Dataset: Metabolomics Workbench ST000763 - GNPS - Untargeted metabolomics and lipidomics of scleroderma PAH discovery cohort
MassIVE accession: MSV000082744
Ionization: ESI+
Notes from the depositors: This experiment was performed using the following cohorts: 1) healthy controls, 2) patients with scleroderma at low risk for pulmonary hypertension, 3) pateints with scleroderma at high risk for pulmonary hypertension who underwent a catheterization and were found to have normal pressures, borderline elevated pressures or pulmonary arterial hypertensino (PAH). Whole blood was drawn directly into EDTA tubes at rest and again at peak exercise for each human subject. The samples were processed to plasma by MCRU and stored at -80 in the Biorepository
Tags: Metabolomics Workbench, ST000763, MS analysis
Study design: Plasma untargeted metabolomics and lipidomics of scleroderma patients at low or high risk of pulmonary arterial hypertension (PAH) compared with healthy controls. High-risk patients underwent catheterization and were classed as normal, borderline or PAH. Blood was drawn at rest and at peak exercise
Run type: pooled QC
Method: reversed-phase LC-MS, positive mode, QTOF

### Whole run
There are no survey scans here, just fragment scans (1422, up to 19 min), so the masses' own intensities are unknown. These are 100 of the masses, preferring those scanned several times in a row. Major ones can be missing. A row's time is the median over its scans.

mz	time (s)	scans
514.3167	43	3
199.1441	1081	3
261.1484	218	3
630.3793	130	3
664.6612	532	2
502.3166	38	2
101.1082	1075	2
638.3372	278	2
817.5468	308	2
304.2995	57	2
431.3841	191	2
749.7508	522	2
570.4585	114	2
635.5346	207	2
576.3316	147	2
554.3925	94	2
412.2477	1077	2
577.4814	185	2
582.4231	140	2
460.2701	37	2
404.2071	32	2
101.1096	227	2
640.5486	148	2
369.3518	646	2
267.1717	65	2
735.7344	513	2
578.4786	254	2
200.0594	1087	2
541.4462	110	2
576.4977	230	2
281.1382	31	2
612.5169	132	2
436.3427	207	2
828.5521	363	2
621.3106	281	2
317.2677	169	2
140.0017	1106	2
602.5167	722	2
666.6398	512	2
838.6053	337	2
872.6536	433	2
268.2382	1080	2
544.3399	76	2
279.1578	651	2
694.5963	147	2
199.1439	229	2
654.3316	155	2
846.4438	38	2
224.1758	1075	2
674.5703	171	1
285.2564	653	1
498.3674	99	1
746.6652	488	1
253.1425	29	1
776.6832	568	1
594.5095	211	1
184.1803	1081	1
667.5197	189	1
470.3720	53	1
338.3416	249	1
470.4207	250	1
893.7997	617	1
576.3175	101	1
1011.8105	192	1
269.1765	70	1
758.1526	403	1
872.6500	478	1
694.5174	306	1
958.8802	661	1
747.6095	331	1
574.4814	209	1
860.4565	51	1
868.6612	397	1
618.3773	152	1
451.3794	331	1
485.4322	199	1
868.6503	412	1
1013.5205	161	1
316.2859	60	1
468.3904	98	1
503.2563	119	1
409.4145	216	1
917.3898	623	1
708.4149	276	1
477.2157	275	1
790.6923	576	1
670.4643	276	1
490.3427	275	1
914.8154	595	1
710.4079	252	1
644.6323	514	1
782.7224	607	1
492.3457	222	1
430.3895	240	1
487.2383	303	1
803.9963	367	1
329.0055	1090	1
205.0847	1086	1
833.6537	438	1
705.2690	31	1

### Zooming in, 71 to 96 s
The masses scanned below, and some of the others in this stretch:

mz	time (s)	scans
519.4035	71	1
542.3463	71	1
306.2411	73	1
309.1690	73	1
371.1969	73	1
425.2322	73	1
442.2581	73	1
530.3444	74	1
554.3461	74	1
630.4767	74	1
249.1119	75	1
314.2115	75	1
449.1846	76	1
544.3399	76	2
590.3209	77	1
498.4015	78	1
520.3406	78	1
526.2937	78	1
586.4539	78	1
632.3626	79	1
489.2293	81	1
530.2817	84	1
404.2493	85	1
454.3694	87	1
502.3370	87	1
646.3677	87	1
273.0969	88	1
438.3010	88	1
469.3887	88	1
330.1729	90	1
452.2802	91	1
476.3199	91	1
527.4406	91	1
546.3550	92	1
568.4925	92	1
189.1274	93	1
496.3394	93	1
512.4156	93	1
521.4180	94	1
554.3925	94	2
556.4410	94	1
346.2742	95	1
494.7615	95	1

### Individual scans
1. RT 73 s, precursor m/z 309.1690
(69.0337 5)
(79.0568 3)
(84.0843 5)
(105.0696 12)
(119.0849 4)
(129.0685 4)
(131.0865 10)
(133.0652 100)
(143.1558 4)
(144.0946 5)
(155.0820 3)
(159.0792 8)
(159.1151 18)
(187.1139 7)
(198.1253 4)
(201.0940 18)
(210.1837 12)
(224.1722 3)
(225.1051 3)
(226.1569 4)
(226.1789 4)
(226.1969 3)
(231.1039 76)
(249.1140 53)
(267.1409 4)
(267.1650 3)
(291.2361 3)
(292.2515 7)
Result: Best ion formula, uncertain: C17H25O5+. A better scan would help confirm this.
Peaks:
  249.1140 C14H17O4+
  133.0652 C9H9O+
  131.0865 C10H11+
  105.0696 C8H9+
  69.0337 C4H5O+

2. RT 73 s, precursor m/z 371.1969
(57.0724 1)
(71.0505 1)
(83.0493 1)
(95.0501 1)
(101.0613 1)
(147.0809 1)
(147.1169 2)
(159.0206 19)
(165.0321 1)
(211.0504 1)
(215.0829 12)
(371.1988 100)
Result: Likely metal adduct ion.

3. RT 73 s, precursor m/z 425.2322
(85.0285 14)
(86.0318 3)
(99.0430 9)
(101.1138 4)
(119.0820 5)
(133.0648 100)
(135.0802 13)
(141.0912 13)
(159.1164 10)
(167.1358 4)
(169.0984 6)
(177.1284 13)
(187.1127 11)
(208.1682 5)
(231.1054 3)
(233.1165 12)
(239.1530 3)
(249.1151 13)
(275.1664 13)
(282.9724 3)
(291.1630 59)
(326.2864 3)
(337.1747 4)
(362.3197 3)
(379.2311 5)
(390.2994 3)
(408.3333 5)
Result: Best ion formula, uncertain: C26H33O5+. A better scan would help confirm this.
Peaks:
  233.1165 C14H17O3+
  187.1127 C13H15O+
  177.1284 C12H17O+
  159.1164 C12H15+
  141.0912 C8H13O2+
  135.0802 C9H11O+
  133.0648 C9H9O+
  85.0285 C4H5O2+

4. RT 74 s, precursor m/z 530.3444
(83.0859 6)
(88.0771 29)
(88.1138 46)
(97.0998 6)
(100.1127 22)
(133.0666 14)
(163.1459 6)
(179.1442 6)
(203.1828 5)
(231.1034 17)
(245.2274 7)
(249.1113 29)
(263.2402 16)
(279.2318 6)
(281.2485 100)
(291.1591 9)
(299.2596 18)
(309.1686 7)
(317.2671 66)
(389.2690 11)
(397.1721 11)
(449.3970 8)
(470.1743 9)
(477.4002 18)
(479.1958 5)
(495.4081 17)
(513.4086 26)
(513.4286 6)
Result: Fragments with one fitting formula: 100.1127 C6H14N+, 83.0859 C6H11+.

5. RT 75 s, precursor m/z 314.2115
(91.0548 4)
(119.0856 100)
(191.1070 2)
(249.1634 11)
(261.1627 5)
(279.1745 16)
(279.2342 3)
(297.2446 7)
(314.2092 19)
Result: Likely formula C20H24O2 ([M+NH4]+, ion C20H28NO2+).
Peaks:
  314.2092 precursor
  279.1745 C20H23O+
  249.1634 C19H21+
  119.0856 C9H11+
  91.0548 C7H7+

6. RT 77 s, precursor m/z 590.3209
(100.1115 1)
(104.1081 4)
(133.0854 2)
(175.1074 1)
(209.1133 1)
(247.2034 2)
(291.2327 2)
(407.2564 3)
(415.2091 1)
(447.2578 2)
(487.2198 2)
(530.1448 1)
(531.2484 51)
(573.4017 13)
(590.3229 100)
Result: Probably LPC 22:6, C30H50NO7P, as [M+Na]+.
Peaks:
  590.3229 precursor
  531.2484 C27H41NaO7P+
  291.2327 C19H31O2+
  104.1081 C5H14NO+

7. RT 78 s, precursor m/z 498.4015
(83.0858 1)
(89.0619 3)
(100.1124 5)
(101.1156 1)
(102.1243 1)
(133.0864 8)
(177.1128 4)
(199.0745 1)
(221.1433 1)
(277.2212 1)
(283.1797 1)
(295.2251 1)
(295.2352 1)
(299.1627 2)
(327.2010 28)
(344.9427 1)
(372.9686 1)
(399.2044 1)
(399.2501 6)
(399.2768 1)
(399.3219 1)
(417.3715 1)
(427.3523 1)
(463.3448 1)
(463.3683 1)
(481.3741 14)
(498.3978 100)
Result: Likely formula C25H52O8 ([M+NH4]+, ion C25H56NO8+).
Chance of each structure for C25H52O8 [M+NH4]+:
  CCCCCCCCCC(C)OCCOCCOCCOCCOCCOCCOCCO (in silico), p=0.13
  CCCCCCCCCCCOCCOCCOCCOCCOCCOCCOCCO, p=0.12
  not listed, p=0.75
Peaks:
  498.3978 precursor
  481.3741 C25H53O8+
  327.2010 C14H31O8+
  177.1128 C8H17O4+
  133.0864 C6H13O3+

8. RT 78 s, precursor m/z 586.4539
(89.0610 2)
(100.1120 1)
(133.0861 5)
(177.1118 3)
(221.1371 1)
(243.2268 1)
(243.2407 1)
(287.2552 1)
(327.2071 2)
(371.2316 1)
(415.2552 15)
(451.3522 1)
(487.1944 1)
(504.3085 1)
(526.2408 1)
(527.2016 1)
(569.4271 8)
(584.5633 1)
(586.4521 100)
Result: [M+NH4]+ of C29H60O10; a weak lead is CCCCCCCCCCCOCCOCCOCCOCCOCCOCCOCCOCCOCCO or something close to it.
Chance of each structure for C29H60O10 [M+NH4]+:
  CCCCCCCCCCCOCCOCCOCCOCCOCCOCCOCCOCCOCCO, p=0.24
  CCCCCCCCCC(C)OCCOCCOCCOCCOCCOCCOCCOCCOCCO (in silico), p=0.05
  not listed, p=0.71
Peaks:
  586.4521 precursor
  569.4271 C29H61O10+
  415.2552 C18H39O10+
  177.1118 C8H17O4+
  133.0861 C6H13O3+

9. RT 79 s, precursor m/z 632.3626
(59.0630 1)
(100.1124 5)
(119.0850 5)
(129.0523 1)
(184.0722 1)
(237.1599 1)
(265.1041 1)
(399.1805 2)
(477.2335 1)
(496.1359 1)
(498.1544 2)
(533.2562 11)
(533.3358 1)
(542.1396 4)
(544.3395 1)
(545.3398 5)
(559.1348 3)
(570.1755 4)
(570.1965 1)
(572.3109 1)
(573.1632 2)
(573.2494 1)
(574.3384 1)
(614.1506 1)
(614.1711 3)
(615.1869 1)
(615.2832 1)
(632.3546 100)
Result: Fragments with one fitting formula: 119.0850 C9H11+, 100.1124 C6H14N+.

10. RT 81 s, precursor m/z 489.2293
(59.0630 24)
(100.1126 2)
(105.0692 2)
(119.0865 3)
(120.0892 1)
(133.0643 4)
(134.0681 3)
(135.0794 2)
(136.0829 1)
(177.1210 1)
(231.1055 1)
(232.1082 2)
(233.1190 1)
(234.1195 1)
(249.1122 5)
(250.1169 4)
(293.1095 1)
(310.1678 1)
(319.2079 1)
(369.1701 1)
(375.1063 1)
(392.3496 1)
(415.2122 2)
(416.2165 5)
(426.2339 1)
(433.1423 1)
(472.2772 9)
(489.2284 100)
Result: Fragments with one fitting formula: 119.0865 C9H11+, 105.0692 C8H9+, 100.1126 C6H14N+.

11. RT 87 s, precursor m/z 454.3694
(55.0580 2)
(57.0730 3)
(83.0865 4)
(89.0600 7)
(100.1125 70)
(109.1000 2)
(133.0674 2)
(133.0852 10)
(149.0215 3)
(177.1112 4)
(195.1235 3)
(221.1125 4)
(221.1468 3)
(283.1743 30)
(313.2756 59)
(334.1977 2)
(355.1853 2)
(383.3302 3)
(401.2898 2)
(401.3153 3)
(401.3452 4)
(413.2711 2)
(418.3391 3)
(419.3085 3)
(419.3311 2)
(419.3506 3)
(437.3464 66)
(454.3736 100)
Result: Fragments with one fitting formula: 100.1125 C6H14N+, 89.0600 C4H9O2+, 83.0865 C6H11+.

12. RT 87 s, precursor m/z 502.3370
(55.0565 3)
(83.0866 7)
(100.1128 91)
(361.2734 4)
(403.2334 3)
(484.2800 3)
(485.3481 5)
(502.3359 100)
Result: Best ion formula, uncertain: C26H48NO8+. The call may need more than this one scan.
Peaks:
  502.3359 precursor
  361.2734 C23H37O3+
  83.0866 C6H11+

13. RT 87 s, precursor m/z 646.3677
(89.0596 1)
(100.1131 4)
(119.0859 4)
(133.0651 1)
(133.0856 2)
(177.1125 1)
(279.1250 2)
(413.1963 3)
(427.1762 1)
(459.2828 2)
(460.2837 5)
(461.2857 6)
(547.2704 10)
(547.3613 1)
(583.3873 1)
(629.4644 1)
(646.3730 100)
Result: Fragments with one fitting formula: 119.0859 C9H11+, 100.1131 C6H14N+, 89.0596 C4H9O2+.

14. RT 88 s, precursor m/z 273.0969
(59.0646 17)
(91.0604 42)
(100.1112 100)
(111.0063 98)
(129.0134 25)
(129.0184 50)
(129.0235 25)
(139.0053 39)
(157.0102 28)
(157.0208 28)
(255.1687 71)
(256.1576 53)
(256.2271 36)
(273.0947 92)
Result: Best ion formula, uncertain: C12H17O7+. A better scan would help confirm this.

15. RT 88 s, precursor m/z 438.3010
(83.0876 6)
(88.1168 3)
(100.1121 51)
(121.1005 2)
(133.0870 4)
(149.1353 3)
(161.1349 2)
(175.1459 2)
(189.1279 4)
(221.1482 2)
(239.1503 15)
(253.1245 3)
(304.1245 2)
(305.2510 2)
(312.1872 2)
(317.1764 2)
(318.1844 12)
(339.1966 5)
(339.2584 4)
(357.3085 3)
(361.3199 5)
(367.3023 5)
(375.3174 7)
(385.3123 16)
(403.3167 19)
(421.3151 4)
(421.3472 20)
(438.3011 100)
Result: Fragments with one fitting formula: 133.0870 C6H13O3+, 100.1121 C6H14N+.

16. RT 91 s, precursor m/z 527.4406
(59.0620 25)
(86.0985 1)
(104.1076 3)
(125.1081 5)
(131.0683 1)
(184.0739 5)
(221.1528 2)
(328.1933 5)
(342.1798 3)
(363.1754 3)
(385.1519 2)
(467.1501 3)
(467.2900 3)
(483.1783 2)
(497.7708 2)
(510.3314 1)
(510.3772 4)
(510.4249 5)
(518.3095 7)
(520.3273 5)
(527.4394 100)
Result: Fragments with one fitting formula: 125.1081 C7H13N2+, 104.1076 C5H14NO+.

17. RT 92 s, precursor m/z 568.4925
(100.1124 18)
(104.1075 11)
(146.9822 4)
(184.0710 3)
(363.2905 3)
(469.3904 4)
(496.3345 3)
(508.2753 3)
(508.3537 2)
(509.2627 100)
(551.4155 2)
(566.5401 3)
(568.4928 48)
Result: Fragments with one fitting formula: 104.1075 C5H14NO+, 100.1124 C6H14N+.

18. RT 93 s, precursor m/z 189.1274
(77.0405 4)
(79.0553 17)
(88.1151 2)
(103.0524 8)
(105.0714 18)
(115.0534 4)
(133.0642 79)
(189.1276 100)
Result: Likely formula C13H16O ([M+H]+, ion C13H17O+). A better scan would help confirm this.
Peaks:
  189.1276 precursor
  133.0642 C9H9O+
  79.0553 C6H7+

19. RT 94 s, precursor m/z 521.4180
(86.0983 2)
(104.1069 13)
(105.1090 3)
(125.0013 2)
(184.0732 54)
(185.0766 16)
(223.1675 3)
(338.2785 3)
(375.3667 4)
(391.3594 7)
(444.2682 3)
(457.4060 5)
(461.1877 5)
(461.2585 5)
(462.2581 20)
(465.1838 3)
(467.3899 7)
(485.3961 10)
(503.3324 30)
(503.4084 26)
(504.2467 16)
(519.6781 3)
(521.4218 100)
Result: Neutral losses: H2O to 503.4084, 2 H2O to 485.3961. Fragments with one fitting formula: 104.1069 C5H14NO+. Often a marker: 104.1069 (choline); isomers are possible.

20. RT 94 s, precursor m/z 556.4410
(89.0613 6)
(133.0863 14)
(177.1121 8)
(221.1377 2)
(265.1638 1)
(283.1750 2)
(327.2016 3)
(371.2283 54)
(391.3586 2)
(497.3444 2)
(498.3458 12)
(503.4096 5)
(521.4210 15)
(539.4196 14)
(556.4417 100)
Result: [M+NH4]+ of C28H58O9; a weak lead is Octaethylene glycol monododecyl ether, CCCCCCCCCCCCOCCOCCOCCOCCOCCOCCOCCOCCO or something close to it.
Peaks:
  556.4417 precursor
  371.2283 C16H35O9+
  327.2016 C14H31O8+
  221.1377 C10H21O5+
  177.1121 C8H17O4+
  133.0863 C6H13O3+

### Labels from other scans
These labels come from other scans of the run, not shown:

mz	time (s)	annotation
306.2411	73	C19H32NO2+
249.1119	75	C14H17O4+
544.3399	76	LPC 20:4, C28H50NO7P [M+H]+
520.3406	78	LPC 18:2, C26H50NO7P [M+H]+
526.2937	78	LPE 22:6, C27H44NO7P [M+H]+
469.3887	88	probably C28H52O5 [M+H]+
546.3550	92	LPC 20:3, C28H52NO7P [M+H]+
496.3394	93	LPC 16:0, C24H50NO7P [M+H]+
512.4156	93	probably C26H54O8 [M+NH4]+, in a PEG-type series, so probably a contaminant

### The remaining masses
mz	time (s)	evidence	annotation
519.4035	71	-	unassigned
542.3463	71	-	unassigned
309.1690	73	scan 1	tentatively C17H25O5+
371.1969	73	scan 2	probably a metal adduct ion
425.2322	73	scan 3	tentatively C26H33O5+
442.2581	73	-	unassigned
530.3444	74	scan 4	unassigned
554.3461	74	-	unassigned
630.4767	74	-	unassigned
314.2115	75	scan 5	probably C20H24O2 [M+NH4]+
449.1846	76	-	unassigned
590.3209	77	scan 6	likely LPC 22:6, C30H50NO7P [M+Na]+
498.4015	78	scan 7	probably C25H52O8 [M+NH4]+
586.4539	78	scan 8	tentatively CCCCCCCCCCCOCCOCCOCCOCCOCCOCCOCCOCCOCCO or an isomer, C29H60O10 [M+NH4]+, usually a lab contaminant
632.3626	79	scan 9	unassigned
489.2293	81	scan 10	unassigned
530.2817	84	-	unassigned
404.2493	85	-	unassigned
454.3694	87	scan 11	unassigned
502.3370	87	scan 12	tentatively C26H48NO8+
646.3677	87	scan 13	unassigned
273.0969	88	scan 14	tentatively C12H17O7+
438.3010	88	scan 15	unassigned
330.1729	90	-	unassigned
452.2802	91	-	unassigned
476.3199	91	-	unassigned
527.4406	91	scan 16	unassigned
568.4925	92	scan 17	unassigned
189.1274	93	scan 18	probably C13H16O [M+H]+
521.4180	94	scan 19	unassigned
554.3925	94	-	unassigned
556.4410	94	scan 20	tentatively Octaethylene glycol monododecyl ether or an isomer, C28H58O9 [M+NH4]+, usually a lab contaminant
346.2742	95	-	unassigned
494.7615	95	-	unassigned